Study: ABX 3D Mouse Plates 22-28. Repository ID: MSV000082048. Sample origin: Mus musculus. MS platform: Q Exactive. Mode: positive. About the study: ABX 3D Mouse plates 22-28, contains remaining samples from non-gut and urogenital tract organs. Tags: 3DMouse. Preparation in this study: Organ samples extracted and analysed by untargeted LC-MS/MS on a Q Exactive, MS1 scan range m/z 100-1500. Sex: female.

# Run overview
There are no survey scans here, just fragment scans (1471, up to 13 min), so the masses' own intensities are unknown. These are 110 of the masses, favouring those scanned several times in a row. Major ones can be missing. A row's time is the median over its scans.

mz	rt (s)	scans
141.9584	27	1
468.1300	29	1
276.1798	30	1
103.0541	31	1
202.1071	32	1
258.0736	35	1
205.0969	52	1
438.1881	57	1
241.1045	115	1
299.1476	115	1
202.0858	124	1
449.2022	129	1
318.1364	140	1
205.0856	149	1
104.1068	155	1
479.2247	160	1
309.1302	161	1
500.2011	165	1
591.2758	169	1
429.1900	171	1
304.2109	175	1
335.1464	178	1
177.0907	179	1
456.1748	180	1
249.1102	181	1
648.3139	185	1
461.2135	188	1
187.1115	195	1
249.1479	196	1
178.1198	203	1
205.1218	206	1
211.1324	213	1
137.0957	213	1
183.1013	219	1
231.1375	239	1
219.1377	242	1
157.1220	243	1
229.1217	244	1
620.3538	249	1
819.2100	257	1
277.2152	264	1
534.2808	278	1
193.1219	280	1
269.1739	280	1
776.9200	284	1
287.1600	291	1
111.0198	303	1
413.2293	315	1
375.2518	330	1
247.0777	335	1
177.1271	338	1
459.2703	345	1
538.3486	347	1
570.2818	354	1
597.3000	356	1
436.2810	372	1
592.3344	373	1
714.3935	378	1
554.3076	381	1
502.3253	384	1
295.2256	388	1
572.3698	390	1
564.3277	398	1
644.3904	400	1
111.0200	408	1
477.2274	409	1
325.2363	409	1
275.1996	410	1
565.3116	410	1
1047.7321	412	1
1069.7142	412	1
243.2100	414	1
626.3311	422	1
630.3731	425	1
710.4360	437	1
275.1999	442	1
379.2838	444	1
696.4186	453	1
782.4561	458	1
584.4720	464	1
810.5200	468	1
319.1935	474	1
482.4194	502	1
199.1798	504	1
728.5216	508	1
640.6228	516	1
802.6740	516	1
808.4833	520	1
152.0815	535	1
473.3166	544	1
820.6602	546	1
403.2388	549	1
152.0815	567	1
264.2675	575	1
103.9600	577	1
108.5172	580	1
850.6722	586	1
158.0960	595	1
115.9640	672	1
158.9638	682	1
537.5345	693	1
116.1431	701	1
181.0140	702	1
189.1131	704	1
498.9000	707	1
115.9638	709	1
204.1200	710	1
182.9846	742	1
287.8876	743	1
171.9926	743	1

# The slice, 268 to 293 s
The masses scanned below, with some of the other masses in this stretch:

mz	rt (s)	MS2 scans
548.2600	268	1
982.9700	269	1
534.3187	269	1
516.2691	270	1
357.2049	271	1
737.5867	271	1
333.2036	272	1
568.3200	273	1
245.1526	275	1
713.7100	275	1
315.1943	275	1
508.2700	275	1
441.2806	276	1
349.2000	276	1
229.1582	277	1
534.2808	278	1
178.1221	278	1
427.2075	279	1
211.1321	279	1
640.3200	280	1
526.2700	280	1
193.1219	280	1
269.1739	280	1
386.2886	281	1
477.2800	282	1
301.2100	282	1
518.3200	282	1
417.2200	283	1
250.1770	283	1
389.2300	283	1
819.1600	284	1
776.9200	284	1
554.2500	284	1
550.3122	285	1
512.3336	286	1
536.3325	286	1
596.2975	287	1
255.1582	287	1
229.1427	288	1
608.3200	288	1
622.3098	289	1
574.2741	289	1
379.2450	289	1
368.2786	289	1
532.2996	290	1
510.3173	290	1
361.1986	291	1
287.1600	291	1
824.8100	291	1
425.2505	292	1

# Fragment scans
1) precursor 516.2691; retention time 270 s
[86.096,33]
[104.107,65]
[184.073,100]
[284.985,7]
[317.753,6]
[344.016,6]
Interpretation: Tentatively the lipid LPC 17:5;O (C25H42NO8P, [M+H]+). Estimated probability 0.73.
Annotated peaks:
86.096 C5H12N+
104.107 C5H14NO+
184.073 C5H15NO4P+

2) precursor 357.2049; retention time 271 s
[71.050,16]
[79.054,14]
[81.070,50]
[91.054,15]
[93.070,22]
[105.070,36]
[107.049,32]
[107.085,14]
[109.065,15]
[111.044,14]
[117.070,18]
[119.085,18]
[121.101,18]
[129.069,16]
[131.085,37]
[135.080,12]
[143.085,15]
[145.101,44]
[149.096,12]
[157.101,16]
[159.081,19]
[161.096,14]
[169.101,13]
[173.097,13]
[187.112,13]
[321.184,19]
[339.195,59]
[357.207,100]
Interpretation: Composition C22H29O4+; not identified further. Estimated probability 1.00.
Annotated peaks:
71.050 C4H7O+
79.054 C6H7+
81.070 C6H9+
91.054 C7H7+
93.070 C7H9+
105.070 C8H9+
107.049 C7H7O+
107.085 C8H11+
109.065 C7H9O+
111.044 C6H7O2+
117.070 C9H9+
119.085 C9H11+
121.101 C9H13+
129.069 C10H9+
131.085 C10H11+
135.080 C9H11O+
143.085 C11H11+
145.101 C11H13+
149.096 C10H13O+
157.101 C12H13+
159.081 C11H11O+ (loss of C11H18O3)
161.096 C11H13O+ (loss of C11H16O3)
169.101 C13H13+ (loss of C9H16O4)
173.097 C12H13O+ (loss of C10H16O3)
187.112 C13H15O+ (loss of C9H14O3)
321.184 C22H25O2+ (loss of 2 H2O)
339.195 C22H27O3+ (loss of H2O)
357.207 precursor

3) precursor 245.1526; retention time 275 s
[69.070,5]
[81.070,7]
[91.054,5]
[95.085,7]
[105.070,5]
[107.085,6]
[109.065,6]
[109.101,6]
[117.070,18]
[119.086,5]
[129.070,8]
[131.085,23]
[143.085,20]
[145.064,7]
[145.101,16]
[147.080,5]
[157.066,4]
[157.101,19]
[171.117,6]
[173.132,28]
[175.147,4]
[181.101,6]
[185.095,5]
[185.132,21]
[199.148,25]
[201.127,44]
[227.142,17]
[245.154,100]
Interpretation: Composition C16H21O2+; not identified further. Estimated probability 1.00.
Structure candidates for C16H24O4 [M+H-2H2O]+, most likely first:
CC1CCCC=CC2CC(O)CC2C(O)C=CC(=O)O1, p=0.24
not listed, p=0.76
Annotated peaks:
69.070 C5H9+ (loss of C11H12O2)
81.070 C6H9+ (loss of C10H12O2)
91.054 C7H7+ (loss of C9H14O2)
95.085 C7H11+ (loss of C9H10O2)
105.070 C8H9+ (loss of C8H12O2)
107.085 C8H11+ (loss of C8H10O2)
109.065 C7H9O+ (loss of C9H12O)
109.101 C8H13+ (loss of C8H8O2)
117.070 C9H9+ (loss of C7H12O2)
119.086 C9H11+ (loss of C7H10O2)
129.070 C10H9+ (loss of C6H12O2)
131.085 C10H11+ (loss of C6H10O2)
143.085 C11H11+ (loss of C5H10O2)
145.064 C10H9O+ (loss of C6H12O)
145.101 C11H13+ (loss of C5H8O2)
147.080 C10H11O+ (loss of C6H10O)
157.101 C12H13+ (loss of C4H8O2)
171.117 C13H15+ (loss of C3H6O2)
173.132 C13H17+ (loss of C3H4O2)
181.101 C14H13+
185.095 C13H13O+ (loss of C3H8O)
185.132 C14H17+ (loss of C2H4O2)
199.148 C15H19+ (loss of CH2O2)
201.127 C14H17O+ (loss of C2H4O)
227.142 C16H19O+ (loss of H2O)
245.154 precursor

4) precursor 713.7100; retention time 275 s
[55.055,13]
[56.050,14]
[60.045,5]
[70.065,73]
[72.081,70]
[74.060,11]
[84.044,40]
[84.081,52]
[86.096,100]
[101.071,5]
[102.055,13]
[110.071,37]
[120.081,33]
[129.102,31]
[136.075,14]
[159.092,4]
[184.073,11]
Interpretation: Fragments with one fitting formula: 136.075 C8H10NO+, 129.102 C6H13N2O+, 120.081 C8H10N+, 110.071 C5H8N3+, 102.055 C4H8NO2+, 86.096 C5H12N+, 84.081 C5H10N+, 84.044 C4H6NO+, 74.060 C3H8NO+, 72.081 C4H10N+, 70.065 C4H8N+, 60.045 C2H6NO+, 56.050 C3H6N+, 55.055 C4H7+. Often a marker: 120.081 (phenylalanine immonium), 110.071 (histidine immonium), 84.081 (lysine or pipecolate immonium); isomers are possible. Tentative formulas, best first: C44H93N2O4+ 0.45.

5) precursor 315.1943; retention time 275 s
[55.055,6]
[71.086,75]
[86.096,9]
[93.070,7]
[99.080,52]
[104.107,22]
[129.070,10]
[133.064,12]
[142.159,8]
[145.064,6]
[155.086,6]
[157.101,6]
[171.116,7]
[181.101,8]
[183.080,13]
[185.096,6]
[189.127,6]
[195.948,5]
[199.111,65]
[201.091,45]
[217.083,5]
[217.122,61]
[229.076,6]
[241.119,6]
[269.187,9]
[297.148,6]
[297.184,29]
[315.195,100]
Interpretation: Formula only (level 4): ion C20H27O3+; adduct uncertain.
Annotated peaks:
55.055 C4H7+
71.086 C5H11+
93.070 C7H9+
99.080 C6H11O+
129.070 C10H9+ (loss of C10H18O3)
133.064 C9H9O+ (loss of C11H18O2)
145.064 C10H9O+ (loss of C10H18O2)
155.086 C12H11+ (loss of C8H16O3)
157.101 C12H13+ (loss of C8H14O3)
171.116 C13H15+ (loss of C7H12O3)
181.101 C14H13+ (loss of C6H14O3)
183.080 C13H11O+ (loss of C7H16O2)
185.096 C13H13O+ (loss of C7H14O2)
189.127 C13H17O+ (loss of C7H10O2)
199.111 C14H15O+ (loss of C6H12O2)
201.091 C13H13O2+ (loss of C7H14O)
217.122 C14H17O2+ (loss of C6H10O)
297.184 C20H25O2+ (loss of H2O)
315.195 precursor

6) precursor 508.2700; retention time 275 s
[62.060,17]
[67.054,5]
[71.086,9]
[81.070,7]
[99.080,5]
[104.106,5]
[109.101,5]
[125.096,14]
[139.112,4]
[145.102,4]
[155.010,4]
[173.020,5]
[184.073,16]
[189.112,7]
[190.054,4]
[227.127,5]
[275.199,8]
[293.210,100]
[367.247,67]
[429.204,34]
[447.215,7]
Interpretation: Fragments with one fitting formula: 125.096 C8H13O+, 109.101 C8H13+, 99.080 C6H11O+, 81.070 C6H9+, 71.086 C5H11+, 62.060 C2H8NO+. Tentative formulas, best first: C30H38NO6+ 0.10.

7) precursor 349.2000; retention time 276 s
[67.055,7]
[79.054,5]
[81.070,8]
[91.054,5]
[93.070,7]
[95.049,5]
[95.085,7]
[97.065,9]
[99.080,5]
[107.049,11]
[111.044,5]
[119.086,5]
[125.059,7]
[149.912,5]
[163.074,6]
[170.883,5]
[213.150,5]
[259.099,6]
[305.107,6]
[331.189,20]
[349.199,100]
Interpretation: Composition C20H29O5+; not identified further. Estimated probability 0.99.
Annotated peaks:
67.055 C5H7+
79.054 C6H7+
81.070 C6H9+
91.054 C7H7+
93.070 C7H9+
95.049 C6H7O+
95.085 C7H11+
97.065 C6H9O+
99.080 C6H11O+
107.049 C7H7O+
111.044 C6H7O2+
119.086 C9H11+
125.059 C7H9O2+
331.189 C20H27O4+ (loss of H2O)
349.199 precursor

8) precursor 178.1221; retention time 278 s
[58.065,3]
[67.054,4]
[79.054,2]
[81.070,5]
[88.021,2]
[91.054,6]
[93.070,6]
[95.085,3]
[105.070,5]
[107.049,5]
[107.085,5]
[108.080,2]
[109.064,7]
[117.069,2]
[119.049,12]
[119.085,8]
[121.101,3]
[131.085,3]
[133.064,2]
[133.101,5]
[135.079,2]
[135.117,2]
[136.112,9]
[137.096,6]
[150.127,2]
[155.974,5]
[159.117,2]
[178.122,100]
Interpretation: Best ion formula, uncertain: C11H16NO+. Estimated probability 0.54.
Annotated peaks:
58.065 C3H8N+ (loss of C8H8O)
67.054 C5H7+ (loss of C6H9NO)
79.054 C6H7+ (loss of C5H9NO)
81.070 C6H9+ (loss of C5H7NO)
91.054 C7H7+ (loss of C4H9NO)
93.070 C7H9+ (loss of C4H7NO)
95.085 C7H11+ (loss of C4H5NO)
105.070 C8H9+ (loss of C3H7NO)
107.049 C7H7O+ (loss of C4H9N)
107.085 C8H11+ (loss of C3H5NO)
108.080 C7H10N+ (loss of C4H6O)
109.064 C7H9O+ (loss of C4H7N)
117.069 C9H9+ (loss of C2H7NO)
119.049 C8H7O+ (loss of C3H9N)
119.085 C9H11+ (loss of C2H5NO)
121.101 C9H13+ (loss of C2H3NO)
131.085 C10H11+ (loss of CH5NO)
133.064 C9H9O+ (loss of C2H7N)
133.101 C10H13+ (loss of CH3NO)
135.079 C9H11O+ (loss of C2H5N)
135.117 C10H15+ (loss of HNCO)
136.112 C9H14N+ (loss of C2H2O)
137.096 C9H13O+ (loss of C2H3N)
150.127 C10H16N+ (loss of CO)
178.122 precursor

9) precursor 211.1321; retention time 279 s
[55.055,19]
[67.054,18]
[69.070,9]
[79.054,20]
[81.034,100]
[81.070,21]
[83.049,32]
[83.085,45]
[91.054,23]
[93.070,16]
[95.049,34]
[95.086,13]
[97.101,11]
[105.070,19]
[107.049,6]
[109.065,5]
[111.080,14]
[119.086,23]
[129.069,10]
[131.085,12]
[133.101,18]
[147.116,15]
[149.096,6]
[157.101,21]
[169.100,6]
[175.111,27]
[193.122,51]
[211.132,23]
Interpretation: Composition C12H19O3+; not identified further. Estimated probability 1.00.
Annotated peaks:
55.055 C4H7+ (loss of C8H12O3)
67.054 C5H7+ (loss of C7H12O3)
69.070 C5H9+ (loss of C7H10O3)
79.054 C6H7+ (loss of C6H12O3)
81.034 C5H5O+ (loss of C7H14O2)
81.070 C6H9+ (loss of C6H10O3)
83.049 C5H7O+ (loss of C7H12O2)
83.085 C6H11+ (loss of C6H8O3)
91.054 C7H7+ (loss of C5H12O3)
93.070 C7H9+ (loss of C5H10O3)
95.049 C6H7O+ (loss of C6H12O2)
95.086 C7H11+ (loss of C5H8O3)
97.101 C7H13+ (loss of C5H6O3)
105.070 C8H9+ (loss of C4H10O3)
107.049 C7H7O+ (loss of C5H12O2)
109.065 C7H9O+ (loss of C5H10O2)
111.080 C7H11O+ (loss of C5H8O2)
119.086 C9H11+ (loss of C3H8O3)
129.069 C10H9+
131.085 C10H11+
133.101 C10H13+ (loss of C2H6O3)
147.116 C11H15+ (loss of CH2O2 + H2O)
149.096 C10H13O+ (loss of C2H6O2)
157.101 C12H13+ (loss of 3 H2O)
175.111 C12H15O+ (loss of 2 H2O)
193.122 C12H17O2+ (loss of H2O)
211.132 precursor

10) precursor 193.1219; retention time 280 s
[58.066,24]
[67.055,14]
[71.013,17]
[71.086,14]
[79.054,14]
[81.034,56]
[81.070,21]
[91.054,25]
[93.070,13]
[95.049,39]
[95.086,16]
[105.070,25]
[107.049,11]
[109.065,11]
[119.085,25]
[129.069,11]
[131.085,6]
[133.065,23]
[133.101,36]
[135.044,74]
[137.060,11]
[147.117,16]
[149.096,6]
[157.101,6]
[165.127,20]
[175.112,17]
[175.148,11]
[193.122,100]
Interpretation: Composition C12H17O2+; not identified further. Estimated probability 1.00.
Annotated peaks:
67.055 C5H7+ (loss of C7H10O2)
71.013 C3H3O2+ (loss of C9H14)
71.086 C5H11+ (loss of C7H6O2)
79.054 C6H7+ (loss of C6H10O2)
81.034 C5H5O+ (loss of C7H12O)
81.070 C6H9+ (loss of C6H8O2)
91.054 C7H7+ (loss of C5H10O2)
93.070 C7H9+ (loss of C5H8O2)
95.049 C6H7O+ (loss of C6H10O)
95.086 C7H11+ (loss of C5H6O2)
105.070 C8H9+ (loss of C4H8O2)
107.049 C7H7O+ (loss of C5H10O)
109.065 C7H9O+ (loss of C5H8O)
119.085 C9H11+ (loss of C3H6O2)
129.069 C10H9+
131.085 C10H11+ (loss of C2H6O2)
133.065 C9H9O+ (loss of C3H8O)
133.101 C10H13+ (loss of C2H4O2)
135.044 C8H7O2+ (loss of C4H10)
137.060 C8H9O2+ (loss of C4H8)
147.117 C11H15+ (loss of CH2O2)
149.096 C10H13O+ (loss of C2H4O)
157.101 C12H13+ (loss of 2 H2O)
165.127 C11H17O+ (loss of CO)
175.112 C12H15O+ (loss of H2O)
193.122 precursor

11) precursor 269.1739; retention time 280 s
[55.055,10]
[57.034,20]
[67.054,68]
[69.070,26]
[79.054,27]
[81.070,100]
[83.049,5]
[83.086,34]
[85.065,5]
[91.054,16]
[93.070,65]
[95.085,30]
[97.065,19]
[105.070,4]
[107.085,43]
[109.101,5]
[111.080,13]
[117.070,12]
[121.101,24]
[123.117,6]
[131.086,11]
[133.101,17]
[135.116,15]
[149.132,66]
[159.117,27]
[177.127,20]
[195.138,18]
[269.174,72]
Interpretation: Composition C15H25O4+; not identified further. Estimated probability 1.00.
Annotated peaks:
55.055 C4H7+
57.034 C3H5O+
67.054 C5H7+
69.070 C5H9+
79.054 C6H7+ (loss of C9H18O4)
81.070 C6H9+ (loss of C9H16O4)
83.049 C5H7O+ (loss of C10H18O3)
83.086 C6H11+ (loss of C9H14O4)
85.065 C5H9O+ (loss of C10H16O3)
91.054 C7H7+ (loss of C8H18O4)
93.070 C7H9+ (loss of C8H16O4)
95.085 C7H11+ (loss of C8H14O4)
97.065 C6H9O+ (loss of C9H16O3)
105.070 C8H9+ (loss of C7H16O4)
107.085 C8H11+ (loss of C7H14O4)
109.101 C8H13+ (loss of C7H12O4)
111.080 C7H11O+ (loss of C8H14O3)
117.070 C9H9+
121.101 C9H13+ (loss of C6H12O4)
123.117 C9H15+ (loss of C6H10O4)
131.086 C10H11+
133.101 C10H13+ (loss of C5H12O4)
135.116 C10H15+ (loss of C5H10O4)
149.132 C11H17+ (loss of C4H8O4)
159.117 C12H15+
177.127 C12H17O+ (loss of C3H8O3)
195.138 C12H19O2+ (loss of C3H6O2)
269.174 precursor

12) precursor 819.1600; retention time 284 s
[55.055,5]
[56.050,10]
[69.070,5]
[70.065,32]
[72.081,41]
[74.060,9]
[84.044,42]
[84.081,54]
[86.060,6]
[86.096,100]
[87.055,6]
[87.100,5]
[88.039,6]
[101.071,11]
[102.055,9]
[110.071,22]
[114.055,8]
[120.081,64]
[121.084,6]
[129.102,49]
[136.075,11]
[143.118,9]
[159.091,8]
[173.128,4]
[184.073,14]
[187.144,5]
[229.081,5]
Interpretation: Fragments with one fitting formula: 159.091 C10H11N2+, 143.118 C7H15N2O+, 136.075 C8H10NO+, 129.102 C6H13N2O+, 120.081 C8H10N+, 114.055 C5H8NO2+, 110.071 C5H8N3+, 102.055 C4H8NO2+, 101.071 C4H9N2O+, 88.039 C3H6NO2+, 87.055 C3H7N2O+, 86.096 C5H12N+, 86.060 C4H8NO+, 84.081 C5H10N+, 84.044 C4H6NO+, 74.060 C3H8NO+, 72.081 C4H10N+, 70.065 C4H8N+, 69.070 C5H9+, 56.050 C3H6N+, 55.055 C4H7+. Often a marker: 120.081 (phenylalanine immonium), 110.071 (histidine immonium), 84.081 (lysine or pipecolate immonium); isomers are possible.

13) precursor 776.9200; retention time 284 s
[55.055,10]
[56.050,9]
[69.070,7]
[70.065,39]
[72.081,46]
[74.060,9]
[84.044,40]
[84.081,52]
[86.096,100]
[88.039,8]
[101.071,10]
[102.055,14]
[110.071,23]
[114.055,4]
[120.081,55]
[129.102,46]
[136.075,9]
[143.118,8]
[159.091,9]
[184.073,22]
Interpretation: Fragments with one fitting formula: 159.091 C10H11N2+, 143.118 C7H15N2O+, 136.075 C8H10NO+, 129.102 C6H13N2O+, 120.081 C8H10N+, 110.071 C5H8N3+, 102.055 C4H8NO2+, 101.071 C4H9N2O+, 88.039 C3H6NO2+, 86.096 C5H12N+, 84.081 C5H10N+, 84.044 C4H6NO+, 74.060 C3H8NO+, 72.081 C4H10N+, 70.065 C4H8N+, 69.070 C5H9+, 56.050 C3H6N+, 55.055 C4H7+. Often a marker: 120.081 (phenylalanine immonium), 110.071 (histidine immonium), 84.081 (lysine or pipecolate immonium); isomers are possible.

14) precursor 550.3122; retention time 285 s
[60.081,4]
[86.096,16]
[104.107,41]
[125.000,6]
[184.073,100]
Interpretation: Composition C26H49NO9P+; not identified further. Estimated probability 0.93. Likely class: Glycerophospholipids.
Annotated peaks:
60.081 C3H10N+
86.096 C5H12N+
104.107 C5H14NO+
125.000 C2H6O4P+
184.073 C5H15NO4P+

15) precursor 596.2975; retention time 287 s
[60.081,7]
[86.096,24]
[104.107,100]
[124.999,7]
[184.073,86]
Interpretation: Best ion formula, uncertain: C30H47NO9P+. Another ion of the same compound would help confirm this. Estimated probability 0.53.
Annotated peaks:
60.081 C3H10N+
86.096 C5H12N+
104.107 C5H14NO+
124.999 C2H6O4P+
184.073 C5H15NO4P+

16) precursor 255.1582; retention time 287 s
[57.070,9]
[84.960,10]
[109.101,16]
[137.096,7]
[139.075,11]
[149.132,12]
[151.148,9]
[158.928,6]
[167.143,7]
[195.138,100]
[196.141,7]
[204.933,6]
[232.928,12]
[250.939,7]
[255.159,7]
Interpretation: Likely formula C14H22O4 ([M+H]+, ion C14H23O4+). Estimated probability 0.90.
Annotated peaks:
57.070 C4H9+ (loss of C10H14O4)
109.101 C8H13+ (loss of C6H10O4)
137.096 C9H13O+ (loss of C5H10O3)
139.075 C8H11O2+ (loss of C6H12O2)
149.132 C11H17+ (loss of C3H6O4)
151.148 C11H19+ (loss of C3H4O4)
167.143 C11H19O+ (loss of C3H4O3)
195.138 C12H19O2+ (loss of C2H4O2)
255.159 precursor

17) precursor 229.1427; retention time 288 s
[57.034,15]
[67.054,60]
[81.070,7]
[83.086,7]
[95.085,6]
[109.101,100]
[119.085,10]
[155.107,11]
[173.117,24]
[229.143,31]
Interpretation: Likely formula C12H20O4 ([M+H]+, ion C12H21O4+). Estimated probability 0.95.
Annotated peaks:
57.034 C3H5O+ (loss of C9H16O3)
67.054 C5H7+ (loss of C7H14O4)
81.070 C6H9+ (loss of C6H12O4)
83.086 C6H11+ (loss of C6H10O4)
95.085 C7H11+ (loss of C5H10O4)
109.101 C8H13+ (loss of C4H8O4)
119.085 C9H11+
155.107 C9H15O2+ (loss of C3H6O2)
173.117 C9H17O3+ (loss of C3H4O)
229.143 precursor

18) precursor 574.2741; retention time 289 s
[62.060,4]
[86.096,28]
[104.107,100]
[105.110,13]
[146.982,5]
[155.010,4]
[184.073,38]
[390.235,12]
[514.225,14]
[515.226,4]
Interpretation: Fragments with one fitting formula: 104.107 C5H14NO+, 86.096 C5H12N+. Often a marker: 104.107 (choline); isomers are possible.

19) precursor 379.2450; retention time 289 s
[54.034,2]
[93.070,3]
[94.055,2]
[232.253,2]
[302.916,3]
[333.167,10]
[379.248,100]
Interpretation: Fragments with one fitting formula: 93.070 C7H9+, 54.034 C3H4N+.

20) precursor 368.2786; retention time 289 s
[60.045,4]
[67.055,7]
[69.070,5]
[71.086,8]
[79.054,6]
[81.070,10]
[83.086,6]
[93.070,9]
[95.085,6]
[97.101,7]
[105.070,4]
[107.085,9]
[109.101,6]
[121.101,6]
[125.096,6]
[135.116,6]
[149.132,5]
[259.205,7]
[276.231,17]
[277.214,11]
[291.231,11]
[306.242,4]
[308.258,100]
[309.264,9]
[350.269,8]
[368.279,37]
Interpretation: Composition C21H38NO4+; not identified further. Estimated probability 1.00.
Annotated peaks:
60.045 C2H6NO+
67.055 C5H7+
69.070 C5H9+
71.086 C5H11+
79.054 C6H7+
81.070 C6H9+
83.086 C6H11+
93.070 C7H9+
95.085 C7H11+
97.101 C7H13+
105.070 C8H9+
107.085 C8H11+
109.101 C8H13+
121.101 C9H13+
125.096 C8H13O+
135.116 C10H15+
149.132 C11H17+
259.205 C18H27O+
276.231 C18H30NO+ (loss of C3H8O3)
291.231 C19H31O2+ (loss of C2H7NO2)
306.242 C19H32NO2+ (loss of C2H6O2)
308.258 C19H34NO2+ (loss of C2H4O2)
350.269 C21H36NO3+ (loss of H2O)
368.279 precursor

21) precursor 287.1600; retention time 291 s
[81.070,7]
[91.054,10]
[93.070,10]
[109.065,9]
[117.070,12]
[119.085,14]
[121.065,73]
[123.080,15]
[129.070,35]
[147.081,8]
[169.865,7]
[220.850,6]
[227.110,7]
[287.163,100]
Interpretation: Fragments with one fitting formula: 123.080 C8H11O+, 121.065 C8H9O+, 119.085 C9H11+, 117.070 C9H9+, 109.065 C7H9O+, 93.070 C7H9+, 91.054 C7H7+, 81.070 C6H9+. Tentative formulas, best first: C13H23N2O5+ 0.40.

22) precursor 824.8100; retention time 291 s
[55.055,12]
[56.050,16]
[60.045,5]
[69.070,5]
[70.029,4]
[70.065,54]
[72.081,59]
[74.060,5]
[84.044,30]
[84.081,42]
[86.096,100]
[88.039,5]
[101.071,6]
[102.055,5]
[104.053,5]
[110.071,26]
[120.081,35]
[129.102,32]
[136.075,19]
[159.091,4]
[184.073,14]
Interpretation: Fragments with one fitting formula: 136.075 C8H10NO+, 129.102 C6H13N2O+, 120.081 C8H10N+, 110.071 C5H8N3+, 102.055 C4H8NO2+, 101.071 C4H9N2O+, 86.096 C5H12N+, 84.081 C5H10N+, 84.044 C4H6NO+, 72.081 C4H10N+, 70.065 C4H8N+, 60.045 C2H6NO+, 56.050 C3H6N+, 55.055 C4H7+. Often a marker: 136.075 (tyrosine immonium), 120.081 (phenylalanine immonium), 110.071 (histidine immonium); isomers are possible.

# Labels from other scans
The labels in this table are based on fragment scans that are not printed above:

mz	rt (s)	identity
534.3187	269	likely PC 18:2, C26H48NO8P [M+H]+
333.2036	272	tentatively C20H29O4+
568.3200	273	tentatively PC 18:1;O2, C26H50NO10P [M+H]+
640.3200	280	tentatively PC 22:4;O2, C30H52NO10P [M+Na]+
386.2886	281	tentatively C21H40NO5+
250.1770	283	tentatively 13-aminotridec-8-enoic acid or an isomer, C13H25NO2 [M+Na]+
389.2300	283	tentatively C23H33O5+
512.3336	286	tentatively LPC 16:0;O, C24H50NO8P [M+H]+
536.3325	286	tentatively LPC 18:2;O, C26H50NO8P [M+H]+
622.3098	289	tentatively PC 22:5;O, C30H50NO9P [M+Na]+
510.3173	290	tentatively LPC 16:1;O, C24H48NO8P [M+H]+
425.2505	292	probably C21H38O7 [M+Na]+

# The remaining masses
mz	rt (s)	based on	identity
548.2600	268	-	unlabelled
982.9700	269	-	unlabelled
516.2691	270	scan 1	tentatively LPC 17:5;O, C25H42NO8P [M+H]+
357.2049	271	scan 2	C22H29O4+
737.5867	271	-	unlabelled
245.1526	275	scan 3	C16H21O2+
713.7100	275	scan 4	unlabelled
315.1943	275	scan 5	C20H27O3+
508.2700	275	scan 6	unlabelled
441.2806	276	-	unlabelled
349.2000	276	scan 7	C20H29O5+
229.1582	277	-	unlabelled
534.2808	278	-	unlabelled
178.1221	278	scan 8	tentatively C11H16NO+
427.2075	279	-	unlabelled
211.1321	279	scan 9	C12H19O3+
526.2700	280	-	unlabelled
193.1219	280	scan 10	C12H17O2+
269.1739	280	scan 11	C15H25O4+
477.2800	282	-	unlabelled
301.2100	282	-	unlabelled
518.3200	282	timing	probably [M+H-H2O]+ of the molecule that gives 536.3325 (tentatively LPC 18:2;O)
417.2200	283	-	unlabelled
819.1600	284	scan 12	unlabelled
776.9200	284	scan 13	unlabelled
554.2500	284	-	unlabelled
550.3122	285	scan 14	C26H49NO9P+
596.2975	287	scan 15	tentatively C30H47NO9P+
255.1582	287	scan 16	probably C14H22O4 [M+H]+
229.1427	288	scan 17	probably C12H20O4 [M+H]+
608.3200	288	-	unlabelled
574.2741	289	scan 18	unlabelled
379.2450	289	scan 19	unlabelled
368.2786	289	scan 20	C21H38NO4+
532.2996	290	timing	probably [M+Na]+ of the molecule that gives 510.3173 (tentatively LPC 16:1;O)
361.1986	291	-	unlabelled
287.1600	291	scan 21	unlabelled
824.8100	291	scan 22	unlabelled

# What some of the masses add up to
- At 286 s, 2 masses probably come from one molecule, tentatively LPC 18:2;O (C26H50NO8P): 536.3325 [M+H]+ and 518.3200 [M+H-H2O]+.
- At 290 s, 2 masses probably come from one molecule, tentatively LPC 16:1;O (C24H48NO8P): 510.3173 [M+H]+ and 532.2996 [M+Na]+.